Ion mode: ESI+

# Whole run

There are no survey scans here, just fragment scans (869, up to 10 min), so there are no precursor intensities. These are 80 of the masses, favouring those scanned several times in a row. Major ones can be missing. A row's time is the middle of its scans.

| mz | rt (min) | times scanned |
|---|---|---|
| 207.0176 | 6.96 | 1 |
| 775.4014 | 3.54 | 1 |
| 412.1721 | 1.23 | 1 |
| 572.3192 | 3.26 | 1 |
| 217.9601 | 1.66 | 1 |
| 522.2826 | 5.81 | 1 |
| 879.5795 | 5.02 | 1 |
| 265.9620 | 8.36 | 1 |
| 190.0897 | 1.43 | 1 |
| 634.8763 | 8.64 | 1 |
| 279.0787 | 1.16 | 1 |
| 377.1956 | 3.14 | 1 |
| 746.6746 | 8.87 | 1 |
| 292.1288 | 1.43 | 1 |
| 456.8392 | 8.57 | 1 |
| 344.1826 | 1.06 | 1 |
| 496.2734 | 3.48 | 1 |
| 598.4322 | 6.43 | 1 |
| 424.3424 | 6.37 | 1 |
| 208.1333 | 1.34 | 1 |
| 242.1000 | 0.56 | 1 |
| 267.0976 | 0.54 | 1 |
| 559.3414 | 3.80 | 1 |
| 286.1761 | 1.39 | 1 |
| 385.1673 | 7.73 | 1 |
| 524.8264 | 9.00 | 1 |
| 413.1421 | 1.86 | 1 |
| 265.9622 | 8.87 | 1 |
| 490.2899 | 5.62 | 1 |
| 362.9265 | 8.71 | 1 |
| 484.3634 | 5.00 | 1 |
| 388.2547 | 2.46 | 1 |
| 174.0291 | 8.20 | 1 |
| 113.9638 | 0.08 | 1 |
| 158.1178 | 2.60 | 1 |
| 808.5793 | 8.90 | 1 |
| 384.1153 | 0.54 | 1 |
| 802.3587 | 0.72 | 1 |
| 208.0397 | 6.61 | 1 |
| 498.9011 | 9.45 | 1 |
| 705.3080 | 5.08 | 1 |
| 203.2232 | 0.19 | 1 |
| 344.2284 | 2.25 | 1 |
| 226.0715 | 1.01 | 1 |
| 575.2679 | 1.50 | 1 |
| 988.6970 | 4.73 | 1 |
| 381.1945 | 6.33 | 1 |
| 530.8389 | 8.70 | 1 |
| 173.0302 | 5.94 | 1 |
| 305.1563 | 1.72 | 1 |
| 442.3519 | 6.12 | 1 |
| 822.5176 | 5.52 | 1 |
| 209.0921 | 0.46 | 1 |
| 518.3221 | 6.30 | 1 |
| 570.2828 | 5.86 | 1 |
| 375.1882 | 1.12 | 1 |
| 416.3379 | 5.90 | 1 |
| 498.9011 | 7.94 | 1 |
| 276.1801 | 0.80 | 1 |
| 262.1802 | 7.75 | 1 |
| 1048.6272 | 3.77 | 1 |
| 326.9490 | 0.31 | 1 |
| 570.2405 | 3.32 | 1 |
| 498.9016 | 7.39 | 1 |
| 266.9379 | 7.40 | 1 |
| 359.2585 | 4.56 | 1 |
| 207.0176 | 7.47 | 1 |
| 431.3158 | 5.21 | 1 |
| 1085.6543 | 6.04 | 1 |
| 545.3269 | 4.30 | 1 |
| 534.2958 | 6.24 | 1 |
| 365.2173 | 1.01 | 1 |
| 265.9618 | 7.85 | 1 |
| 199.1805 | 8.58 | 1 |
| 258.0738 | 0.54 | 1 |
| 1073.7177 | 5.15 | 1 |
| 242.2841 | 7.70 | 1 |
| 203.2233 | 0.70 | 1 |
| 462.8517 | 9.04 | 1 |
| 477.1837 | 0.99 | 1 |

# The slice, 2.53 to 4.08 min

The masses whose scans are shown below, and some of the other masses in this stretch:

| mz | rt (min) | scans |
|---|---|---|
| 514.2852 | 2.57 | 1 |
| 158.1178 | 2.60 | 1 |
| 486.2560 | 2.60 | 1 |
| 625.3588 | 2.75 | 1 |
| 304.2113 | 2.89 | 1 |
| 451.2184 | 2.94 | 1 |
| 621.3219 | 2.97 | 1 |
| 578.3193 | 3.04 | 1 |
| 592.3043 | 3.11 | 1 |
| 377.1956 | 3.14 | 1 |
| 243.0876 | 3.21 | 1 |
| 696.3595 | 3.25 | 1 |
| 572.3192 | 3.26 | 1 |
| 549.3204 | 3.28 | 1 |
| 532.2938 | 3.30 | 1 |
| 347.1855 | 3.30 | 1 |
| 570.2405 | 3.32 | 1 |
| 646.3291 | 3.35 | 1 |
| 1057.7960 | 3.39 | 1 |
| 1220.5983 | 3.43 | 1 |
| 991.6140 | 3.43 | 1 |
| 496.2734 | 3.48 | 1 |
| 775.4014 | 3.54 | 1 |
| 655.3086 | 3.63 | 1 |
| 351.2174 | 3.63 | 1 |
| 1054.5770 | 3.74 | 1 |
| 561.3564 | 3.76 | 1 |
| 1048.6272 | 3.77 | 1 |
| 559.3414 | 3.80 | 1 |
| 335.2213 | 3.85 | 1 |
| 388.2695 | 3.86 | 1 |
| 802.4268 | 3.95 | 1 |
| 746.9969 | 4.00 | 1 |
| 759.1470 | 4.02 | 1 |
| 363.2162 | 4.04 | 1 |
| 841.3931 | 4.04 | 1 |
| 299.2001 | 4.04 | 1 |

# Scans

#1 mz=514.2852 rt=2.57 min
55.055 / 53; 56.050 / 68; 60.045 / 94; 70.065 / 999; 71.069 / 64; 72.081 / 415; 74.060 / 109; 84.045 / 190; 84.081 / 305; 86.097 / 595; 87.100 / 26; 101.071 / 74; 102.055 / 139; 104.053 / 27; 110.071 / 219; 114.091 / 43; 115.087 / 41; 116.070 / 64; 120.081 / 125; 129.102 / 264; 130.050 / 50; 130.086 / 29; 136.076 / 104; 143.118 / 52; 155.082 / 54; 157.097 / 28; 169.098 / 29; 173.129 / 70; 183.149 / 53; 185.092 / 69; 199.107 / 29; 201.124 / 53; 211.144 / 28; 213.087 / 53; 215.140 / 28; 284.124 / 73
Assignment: Best ion formula, uncertain: C23H40N5O8+. Confidence 0.69.
Peak assignments: 284.124 C12H18N3O5+ | 213.087 C9H13N2O4+ | 201.124 C9H17N2O3+ | 185.092 C8H13N2O3+ | 183.149 C10H19N2O+ | 173.129 C8H17N2O2+ | 155.082 C7H11N2O2+ | 143.118 C7H15N2O+ | 136.076 C8H10NO+ | 130.050 C5H8NO3+ | 129.102 C6H13N2O+ | 120.081 C8H10N+ | 116.070 C5H10NO2+ | 115.087 C5H11N2O+ | 114.091 C6H12NO+ | 110.071 C5H8N3+ | 102.055 C4H8NO2+ | 101.071 C4H9N2O+ | 86.097 C5H12N+ | 84.081 C5H10N+ | 84.045 C4H6NO+ | 74.060 C3H8NO+ | 72.081 C4H10N+ | 70.065 C4H8N+ | 60.045 C2H6NO+ | 56.050 C3H6N+ | 55.055 C4H7+

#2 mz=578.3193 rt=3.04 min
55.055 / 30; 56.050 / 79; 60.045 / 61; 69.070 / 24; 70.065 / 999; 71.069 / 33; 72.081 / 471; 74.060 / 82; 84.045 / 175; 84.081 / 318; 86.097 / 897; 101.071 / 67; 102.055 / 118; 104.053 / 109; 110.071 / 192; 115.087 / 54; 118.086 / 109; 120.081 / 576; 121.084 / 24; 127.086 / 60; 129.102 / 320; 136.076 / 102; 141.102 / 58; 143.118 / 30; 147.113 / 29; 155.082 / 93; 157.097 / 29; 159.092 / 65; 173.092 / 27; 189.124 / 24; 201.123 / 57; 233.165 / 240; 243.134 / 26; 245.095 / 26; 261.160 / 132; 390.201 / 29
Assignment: Ion formula C28H44N5O8+; adduct and structure open. Confidence 0.95. Class: Carboxylic acids and derivatives. A better scan would help confirm this.
Peak assignments: 261.160 C15H21N2O2+ | 233.165 C14H21N2O+ | 201.123 C9H17N2O3+ | 159.092 C10H11N2+ | 155.082 C7H11N2O2+ | 141.102 C7H13N2O+ | 136.076 C8H10NO+ | 129.102 C6H13N2O+ | 127.086 C6H11N2O+ | 120.081 C8H10N+ | 118.086 C5H12NO2+ | 115.087 C5H11N2O+ | 110.071 C5H8N3+ | 102.055 C4H8NO2+ | 101.071 C4H9N2O+ | 86.097 C5H12N+ | 84.081 C5H10N+ | 84.045 C4H6NO+ | 74.060 C3H8NO+ | 72.081 C4H10N+ | 70.065 C4H8N+ | 60.045 C2H6NO+ | 56.050 C3H6N+

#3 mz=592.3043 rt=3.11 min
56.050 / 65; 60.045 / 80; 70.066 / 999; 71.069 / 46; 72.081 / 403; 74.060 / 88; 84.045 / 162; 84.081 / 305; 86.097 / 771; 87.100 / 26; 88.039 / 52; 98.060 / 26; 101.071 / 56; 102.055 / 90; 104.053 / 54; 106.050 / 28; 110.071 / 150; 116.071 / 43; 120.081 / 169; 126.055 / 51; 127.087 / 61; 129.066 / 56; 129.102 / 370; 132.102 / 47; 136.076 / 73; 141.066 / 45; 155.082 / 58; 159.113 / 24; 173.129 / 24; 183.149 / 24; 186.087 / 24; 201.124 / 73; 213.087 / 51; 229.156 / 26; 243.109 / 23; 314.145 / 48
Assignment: By mass alone: 155.082 C7H11N2O2+, 136.076 C8H10NO+, 129.102 C6H13N2O+, 129.066 C5H9N2O2+, 127.087 C6H11N2O+, 126.055 C6H8NO2+, 120.081 C8H10N+, 110.071 C5H8N3+, 102.055 C4H8NO2+, 101.071 C4H9N2O+, 88.039 C3H6NO2+, 86.097 C5H12N+, 84.081 C5H10N+, 84.045 C4H6NO+, 74.060 C3H8NO+, 72.081 C4H10N+, 70.066 C4H8N+, 60.045 C2H6NO+, 56.050 C3H6N+.

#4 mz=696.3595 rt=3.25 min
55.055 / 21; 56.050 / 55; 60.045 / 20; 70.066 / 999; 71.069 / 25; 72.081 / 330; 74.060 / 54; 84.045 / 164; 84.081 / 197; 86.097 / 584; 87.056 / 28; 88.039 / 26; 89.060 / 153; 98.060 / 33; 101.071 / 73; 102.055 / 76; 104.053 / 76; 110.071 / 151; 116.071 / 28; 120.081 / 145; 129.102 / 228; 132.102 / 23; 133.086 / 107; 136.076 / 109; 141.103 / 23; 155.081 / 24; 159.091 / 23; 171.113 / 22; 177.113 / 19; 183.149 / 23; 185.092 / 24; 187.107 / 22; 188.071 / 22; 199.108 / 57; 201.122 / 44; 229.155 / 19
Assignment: By mass alone: 136.076 C8H10NO+, 133.086 C6H13O3+, 129.102 C6H13N2O+, 120.081 C8H10N+, 110.071 C5H8N3+, 102.055 C4H8NO2+, 101.071 C4H9N2O+, 89.060 C4H9O2+, 86.097 C5H12N+, 84.081 C5H10N+, 84.045 C4H6NO+, 74.060 C3H8NO+, 72.081 C4H10N+, 70.066 C4H8N+, 56.050 C3H6N+.

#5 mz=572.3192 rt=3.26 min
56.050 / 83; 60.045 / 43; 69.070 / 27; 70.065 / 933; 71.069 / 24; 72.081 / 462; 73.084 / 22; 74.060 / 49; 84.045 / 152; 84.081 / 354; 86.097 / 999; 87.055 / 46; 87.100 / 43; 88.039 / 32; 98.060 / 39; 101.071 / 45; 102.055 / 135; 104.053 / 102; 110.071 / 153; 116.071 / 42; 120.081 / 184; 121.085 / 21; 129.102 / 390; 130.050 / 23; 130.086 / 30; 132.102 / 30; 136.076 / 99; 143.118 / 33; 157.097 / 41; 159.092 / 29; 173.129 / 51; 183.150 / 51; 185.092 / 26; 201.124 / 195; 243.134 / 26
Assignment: By mass alone: 173.129 C8H17N2O2+, 136.076 C8H10NO+, 129.102 C6H13N2O+, 120.081 C8H10N+, 110.071 C5H8N3+, 102.055 C4H8NO2+, 86.097 C5H12N+, 84.081 C5H10N+, 84.045 C4H6NO+, 72.081 C4H10N+, 70.065 C4H8N+, 56.050 C3H6N+. Tentative formulas, best first: C27H46N3O10+ 0.16.

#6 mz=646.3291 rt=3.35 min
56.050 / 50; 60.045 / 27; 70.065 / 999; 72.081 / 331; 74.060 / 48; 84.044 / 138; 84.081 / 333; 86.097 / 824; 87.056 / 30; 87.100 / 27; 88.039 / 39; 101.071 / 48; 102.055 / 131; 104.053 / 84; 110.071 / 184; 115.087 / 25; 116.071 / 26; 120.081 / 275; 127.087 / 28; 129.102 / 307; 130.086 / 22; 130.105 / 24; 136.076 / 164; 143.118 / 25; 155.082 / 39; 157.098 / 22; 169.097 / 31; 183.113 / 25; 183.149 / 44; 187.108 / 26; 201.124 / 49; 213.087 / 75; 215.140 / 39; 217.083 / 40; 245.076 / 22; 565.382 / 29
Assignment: By mass alone: 136.076 C8H10NO+, 129.102 C6H13N2O+, 120.081 C8H10N+, 110.071 C5H8N3+, 102.055 C4H8NO2+, 86.097 C5H12N+, 84.081 C5H10N+, 84.044 C4H6NO+, 72.081 C4H10N+, 70.065 C4H8N+.

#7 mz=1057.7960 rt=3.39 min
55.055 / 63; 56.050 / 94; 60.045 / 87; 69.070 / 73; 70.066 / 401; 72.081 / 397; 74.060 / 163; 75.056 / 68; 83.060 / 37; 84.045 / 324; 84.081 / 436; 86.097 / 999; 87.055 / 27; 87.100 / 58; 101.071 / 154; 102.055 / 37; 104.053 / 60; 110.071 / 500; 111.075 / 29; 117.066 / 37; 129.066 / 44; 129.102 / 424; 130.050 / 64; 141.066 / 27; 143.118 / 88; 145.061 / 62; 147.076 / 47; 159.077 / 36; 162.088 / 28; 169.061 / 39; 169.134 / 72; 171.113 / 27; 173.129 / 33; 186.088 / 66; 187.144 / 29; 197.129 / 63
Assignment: By mass alone: 169.134 C9H17N2O+, 145.061 C5H9N2O3+, 143.118 C7H15N2O+, 130.050 C5H8NO3+, 129.102 C6H13N2O+, 110.071 C5H8N3+, 101.071 C4H9N2O+, 86.097 C5H12N+, 84.081 C5H10N+, 84.045 C4H6NO+, 75.056 C2H7N2O+, 74.060 C3H8NO+, 72.081 C4H10N+, 70.066 C4H8N+, 69.070 C5H9+, 60.045 C2H6NO+, 56.050 C3H6N+, 55.055 C4H7+.

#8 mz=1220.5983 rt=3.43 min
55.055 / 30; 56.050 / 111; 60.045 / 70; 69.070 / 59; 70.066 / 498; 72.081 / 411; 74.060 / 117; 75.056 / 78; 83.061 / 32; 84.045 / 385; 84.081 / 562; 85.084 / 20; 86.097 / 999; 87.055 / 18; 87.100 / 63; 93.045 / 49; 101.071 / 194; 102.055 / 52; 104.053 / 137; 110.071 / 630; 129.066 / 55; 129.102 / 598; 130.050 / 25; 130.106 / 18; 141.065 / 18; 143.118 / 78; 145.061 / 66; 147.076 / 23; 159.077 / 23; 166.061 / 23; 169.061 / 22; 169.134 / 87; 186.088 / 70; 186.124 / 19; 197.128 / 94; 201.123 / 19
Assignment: By mass alone: 169.134 C9H17N2O+, 145.061 C5H9N2O3+, 143.118 C7H15N2O+, 129.102 C6H13N2O+, 129.066 C5H9N2O2+, 110.071 C5H8N3+, 102.055 C4H8NO2+, 101.071 C4H9N2O+, 86.097 C5H12N+, 84.081 C5H10N+, 84.045 C4H6NO+, 75.056 C2H7N2O+, 74.060 C3H8NO+, 72.081 C4H10N+, 70.066 C4H8N+, 69.070 C5H9+, 60.045 C2H6NO+, 56.050 C3H6N+.

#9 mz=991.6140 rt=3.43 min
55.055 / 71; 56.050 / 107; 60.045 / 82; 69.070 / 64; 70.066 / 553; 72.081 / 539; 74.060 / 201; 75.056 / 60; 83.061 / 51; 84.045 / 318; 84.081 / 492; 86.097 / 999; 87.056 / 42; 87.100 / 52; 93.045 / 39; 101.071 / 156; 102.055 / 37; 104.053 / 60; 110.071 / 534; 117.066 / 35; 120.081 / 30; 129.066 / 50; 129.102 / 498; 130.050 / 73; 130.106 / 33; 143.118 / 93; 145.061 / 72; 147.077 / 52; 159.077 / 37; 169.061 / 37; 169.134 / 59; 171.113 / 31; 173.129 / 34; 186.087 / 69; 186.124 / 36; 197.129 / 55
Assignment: By mass alone: 169.134 C9H17N2O+, 147.077 C5H11N2O3+, 145.061 C5H9N2O3+, 143.118 C7H15N2O+, 130.050 C5H8NO3+, 129.102 C6H13N2O+, 129.066 C5H9N2O2+, 110.071 C5H8N3+, 101.071 C4H9N2O+, 86.097 C5H12N+, 84.081 C5H10N+, 84.045 C4H6NO+, 83.061 C4H7N2+, 75.056 C2H7N2O+, 74.060 C3H8NO+, 72.081 C4H10N+, 70.066 C4H8N+, 69.070 C5H9+, 60.045 C2H6NO+, 56.050 C3H6N+, 55.055 C4H7+.

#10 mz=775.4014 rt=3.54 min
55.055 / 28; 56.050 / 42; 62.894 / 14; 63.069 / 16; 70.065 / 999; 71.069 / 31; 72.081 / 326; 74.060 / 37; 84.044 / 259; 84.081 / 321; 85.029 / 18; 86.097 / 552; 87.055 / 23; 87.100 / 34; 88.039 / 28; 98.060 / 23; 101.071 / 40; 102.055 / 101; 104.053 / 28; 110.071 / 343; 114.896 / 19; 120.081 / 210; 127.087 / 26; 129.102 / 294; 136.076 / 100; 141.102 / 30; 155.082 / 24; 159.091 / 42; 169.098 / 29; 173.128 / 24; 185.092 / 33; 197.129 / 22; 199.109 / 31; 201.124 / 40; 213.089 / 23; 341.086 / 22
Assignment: By mass alone: 129.102 C6H13N2O+, 120.081 C8H10N+, 110.071 C5H8N3+, 102.055 C4H8NO2+, 86.097 C5H12N+, 84.081 C5H10N+, 84.044 C4H6NO+, 72.081 C4H10N+, 70.065 C4H8N+.

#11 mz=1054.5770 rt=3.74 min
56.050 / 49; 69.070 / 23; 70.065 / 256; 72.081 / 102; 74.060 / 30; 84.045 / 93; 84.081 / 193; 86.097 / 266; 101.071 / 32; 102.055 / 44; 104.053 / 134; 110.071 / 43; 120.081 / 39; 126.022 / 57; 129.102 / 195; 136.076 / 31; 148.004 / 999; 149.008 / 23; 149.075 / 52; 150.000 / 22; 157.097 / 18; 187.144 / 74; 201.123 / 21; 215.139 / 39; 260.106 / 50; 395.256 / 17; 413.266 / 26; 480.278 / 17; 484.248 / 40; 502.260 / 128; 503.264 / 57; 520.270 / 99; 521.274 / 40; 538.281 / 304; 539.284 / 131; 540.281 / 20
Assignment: Ion formula C52H90N2NaO14S2+; adduct and structure open. What was isolated is the M+1 isotope of that ion. Confidence 0.98.

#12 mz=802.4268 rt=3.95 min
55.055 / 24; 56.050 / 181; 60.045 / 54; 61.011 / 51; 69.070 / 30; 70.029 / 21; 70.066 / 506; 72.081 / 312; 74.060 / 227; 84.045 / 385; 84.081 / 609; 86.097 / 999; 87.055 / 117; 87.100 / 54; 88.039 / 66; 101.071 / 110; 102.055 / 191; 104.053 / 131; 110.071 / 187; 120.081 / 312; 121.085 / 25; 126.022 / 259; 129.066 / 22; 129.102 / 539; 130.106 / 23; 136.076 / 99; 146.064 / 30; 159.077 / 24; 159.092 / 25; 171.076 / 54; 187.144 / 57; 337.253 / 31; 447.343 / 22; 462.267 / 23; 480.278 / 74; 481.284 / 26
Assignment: By mass alone: 171.076 C7H11N2O3+, 136.076 C8H10NO+, 129.102 C6H13N2O+, 120.081 C8H10N+, 110.071 C5H8N3+, 102.055 C4H8NO2+, 101.071 C4H9N2O+, 88.039 C3H6NO2+, 87.055 C3H7N2O+, 86.097 C5H12N+, 84.081 C5H10N+, 84.045 C4H6NO+, 74.060 C3H8NO+, 72.081 C4H10N+, 70.066 C4H8N+, 60.045 C2H6NO+, 56.050 C3H6N+.

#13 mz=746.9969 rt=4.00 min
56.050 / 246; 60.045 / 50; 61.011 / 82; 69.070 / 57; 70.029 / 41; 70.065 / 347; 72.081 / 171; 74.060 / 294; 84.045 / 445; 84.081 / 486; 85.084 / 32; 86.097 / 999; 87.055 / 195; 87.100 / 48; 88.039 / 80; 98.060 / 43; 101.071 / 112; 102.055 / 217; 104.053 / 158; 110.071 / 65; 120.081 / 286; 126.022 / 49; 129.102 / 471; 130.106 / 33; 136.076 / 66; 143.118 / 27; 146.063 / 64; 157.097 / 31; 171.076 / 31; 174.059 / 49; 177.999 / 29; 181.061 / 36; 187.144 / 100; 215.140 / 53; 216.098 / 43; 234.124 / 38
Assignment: By mass alone: 136.076 C8H10NO+, 129.102 C6H13N2O+, 120.081 C8H10N+, 110.071 C5H8N3+, 102.055 C4H8NO2+, 101.071 C4H9N2O+, 88.039 C3H6NO2+, 87.055 C3H7N2O+, 86.097 C5H12N+, 84.081 C5H10N+, 84.045 C4H6NO+, 74.060 C3H8NO+, 72.081 C4H10N+, 70.065 C4H8N+, 69.070 C5H9+, 56.050 C3H6N+.

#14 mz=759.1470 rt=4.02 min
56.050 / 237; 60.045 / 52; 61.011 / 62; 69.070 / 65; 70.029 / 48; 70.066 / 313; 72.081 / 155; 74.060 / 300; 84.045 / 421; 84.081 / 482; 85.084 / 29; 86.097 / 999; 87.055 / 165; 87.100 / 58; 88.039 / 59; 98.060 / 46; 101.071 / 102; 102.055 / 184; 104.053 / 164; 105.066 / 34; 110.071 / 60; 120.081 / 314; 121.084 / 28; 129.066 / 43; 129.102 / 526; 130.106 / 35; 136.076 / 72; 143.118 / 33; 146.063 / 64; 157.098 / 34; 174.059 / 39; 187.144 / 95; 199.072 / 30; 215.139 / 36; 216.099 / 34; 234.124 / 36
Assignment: By mass alone: 136.076 C8H10NO+, 129.102 C6H13N2O+, 120.081 C8H10N+, 110.071 C5H8N3+, 102.055 C4H8NO2+, 101.071 C4H9N2O+, 88.039 C3H6NO2+, 87.055 C3H7N2O+, 86.097 C5H12N+, 84.081 C5H10N+, 84.045 C4H6NO+, 74.060 C3H8NO+, 72.081 C4H10N+, 70.066 C4H8N+, 69.070 C5H9+, 60.045 C2H6NO+, 56.050 C3H6N+.

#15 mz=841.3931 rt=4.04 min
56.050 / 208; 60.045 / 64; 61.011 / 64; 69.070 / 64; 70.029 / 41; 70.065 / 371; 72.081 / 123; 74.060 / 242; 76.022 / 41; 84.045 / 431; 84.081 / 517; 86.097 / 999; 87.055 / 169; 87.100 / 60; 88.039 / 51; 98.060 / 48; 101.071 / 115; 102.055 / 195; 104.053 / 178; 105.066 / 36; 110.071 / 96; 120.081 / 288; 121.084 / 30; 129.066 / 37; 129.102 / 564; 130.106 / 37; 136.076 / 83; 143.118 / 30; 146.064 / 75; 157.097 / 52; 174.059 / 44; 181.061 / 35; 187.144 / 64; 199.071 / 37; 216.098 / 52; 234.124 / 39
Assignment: Best ion formula, uncertain: C39H58N6NaO13+. This ion alone may not settle the call. Confidence 0.76.
Peak assignments: 216.098 C8H14N3O4+ | 187.144 C9H19N2O2+ | 157.097 C7H13N2O2+ | 136.076 C8H10NO+ | 129.102 C6H13N2O+ | 120.081 C8H10N+ | 110.071 C5H8N3+ | 102.055 C4H8NO2+ | 101.071 C4H9N2O+ | 98.060 C5H8NO+ | 88.039 C3H6NO2+ | 87.055 C3H7N2O+ | 86.097 C5H12N+ | 84.081 C5H10N+ | 84.045 C4H6NO+ | 74.060 C3H8NO+ | 72.081 C4H10N+ | 70.065 C4H8N+ | 70.029 C3H4NO+ | 69.070 C5H9+ | 60.045 C2H6NO+ | 56.050 C3H6N+

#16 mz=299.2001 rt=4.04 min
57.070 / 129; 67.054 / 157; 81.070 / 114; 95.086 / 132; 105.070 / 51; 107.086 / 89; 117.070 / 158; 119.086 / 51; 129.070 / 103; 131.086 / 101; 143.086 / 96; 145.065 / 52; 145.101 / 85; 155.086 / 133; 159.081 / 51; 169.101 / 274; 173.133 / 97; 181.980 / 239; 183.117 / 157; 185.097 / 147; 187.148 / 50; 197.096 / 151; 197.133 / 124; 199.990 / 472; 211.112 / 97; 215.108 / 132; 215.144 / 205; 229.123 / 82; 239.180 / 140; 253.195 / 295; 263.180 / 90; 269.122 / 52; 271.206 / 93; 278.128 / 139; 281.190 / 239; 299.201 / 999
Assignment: Ion formula C20H27O2+; adduct and structure open. Confidence 1.00.
Peak assignments: 299.201 C20H27O2+ precursor | 281.190 C20H25O+ loss of H2O | 271.206 C19H27O+ loss of CO | 263.180 C20H23+ loss of 2 H2O | 253.195 C19H25+ loss of CH2O2 | 239.180 C18H23+ loss of C2H4O2 | 229.123 C15H17O2+ loss of C5H10 | 215.144 C15H19O+ loss of C5H8O | 215.108 C14H15O2+ loss of C6H12 | 211.112 C15H15O+ loss of C5H12O | 197.133 C15H17+ | 197.096 C14H13O+ | 187.148 C14H19+ | 185.097 C13H13O+ | 183.117 C14H15+ | 173.133 C13H17+ | 169.101 C13H13+ | 159.081 C11H11O+ | 155.086 C12H11+ | 145.101 C11H13+ | 145.065 C10H9O+ | 143.086 C11H11+ | 131.086 C10H11+ | 129.070 C10H9+ | 119.086 C9H11+ | 117.070 C9H9+ | 107.086 C8H11+ | 105.070 C8H9+ | 95.086 C7H11+ | 81.070 C6H9+ | 67.054 C5H7+ | 57.070 C4H9+

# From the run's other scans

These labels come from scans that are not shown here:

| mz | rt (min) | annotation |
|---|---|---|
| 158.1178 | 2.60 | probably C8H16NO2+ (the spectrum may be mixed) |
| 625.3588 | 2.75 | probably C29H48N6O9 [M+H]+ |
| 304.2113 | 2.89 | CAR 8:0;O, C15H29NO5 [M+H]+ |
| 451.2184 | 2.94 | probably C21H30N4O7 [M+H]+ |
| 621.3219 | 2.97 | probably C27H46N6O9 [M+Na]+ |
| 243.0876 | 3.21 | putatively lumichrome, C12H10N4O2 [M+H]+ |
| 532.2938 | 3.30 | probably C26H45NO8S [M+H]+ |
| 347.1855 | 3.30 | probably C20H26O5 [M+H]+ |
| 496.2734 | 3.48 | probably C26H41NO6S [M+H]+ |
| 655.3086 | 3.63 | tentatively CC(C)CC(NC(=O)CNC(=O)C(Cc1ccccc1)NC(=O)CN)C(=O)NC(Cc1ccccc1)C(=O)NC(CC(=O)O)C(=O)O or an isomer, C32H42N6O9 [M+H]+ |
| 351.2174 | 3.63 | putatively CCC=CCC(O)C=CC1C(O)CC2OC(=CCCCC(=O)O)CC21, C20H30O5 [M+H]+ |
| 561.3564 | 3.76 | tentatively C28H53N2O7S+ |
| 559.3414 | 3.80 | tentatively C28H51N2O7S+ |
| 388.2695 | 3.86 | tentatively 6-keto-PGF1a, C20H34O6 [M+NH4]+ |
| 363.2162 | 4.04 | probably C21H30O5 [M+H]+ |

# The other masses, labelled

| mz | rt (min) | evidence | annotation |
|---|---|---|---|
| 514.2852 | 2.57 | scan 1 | tentatively C23H40N5O8+ |
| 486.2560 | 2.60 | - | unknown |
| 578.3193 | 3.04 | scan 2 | probably C28H44N5O8+ |
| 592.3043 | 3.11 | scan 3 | unknown |
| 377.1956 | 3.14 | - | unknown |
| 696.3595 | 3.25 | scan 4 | unknown |
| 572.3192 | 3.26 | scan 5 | unknown |
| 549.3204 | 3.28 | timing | probably [M+NH4]+ of the molecule that gives 532.2938 (C26H45NO8S) |
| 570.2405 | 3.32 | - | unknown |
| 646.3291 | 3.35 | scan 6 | unknown |
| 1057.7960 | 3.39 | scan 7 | unknown |
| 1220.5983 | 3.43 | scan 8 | unknown |
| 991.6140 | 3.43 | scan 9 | unknown |
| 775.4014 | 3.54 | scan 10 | unknown |
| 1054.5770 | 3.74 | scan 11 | perhaps an isotope peak of C52H90N2NaO14S2+ |
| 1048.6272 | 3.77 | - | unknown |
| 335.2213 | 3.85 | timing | probably [M+H-2H2O]+ of the molecule that gives 388.2695 (tentatively 6-keto-PGF1a) |
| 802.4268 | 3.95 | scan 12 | unknown |
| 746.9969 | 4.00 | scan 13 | unknown |
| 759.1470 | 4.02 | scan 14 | unknown |
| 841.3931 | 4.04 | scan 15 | tentatively C39H58N6NaO13+ |
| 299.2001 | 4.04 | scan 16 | C20H27O2+ |

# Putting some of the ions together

- At 3.30 min, 2 masses probably come from one molecule, C26H45NO8S: 532.2938 [M+H]+ and 549.3204 [M+NH4]+.
- At 3.86 min, 2 masses probably come from one molecule, tentatively 6-keto-PGF1a (C20H34O6): 388.2695 [M+NH4]+ and 335.2213 [M+H-2H2O]+.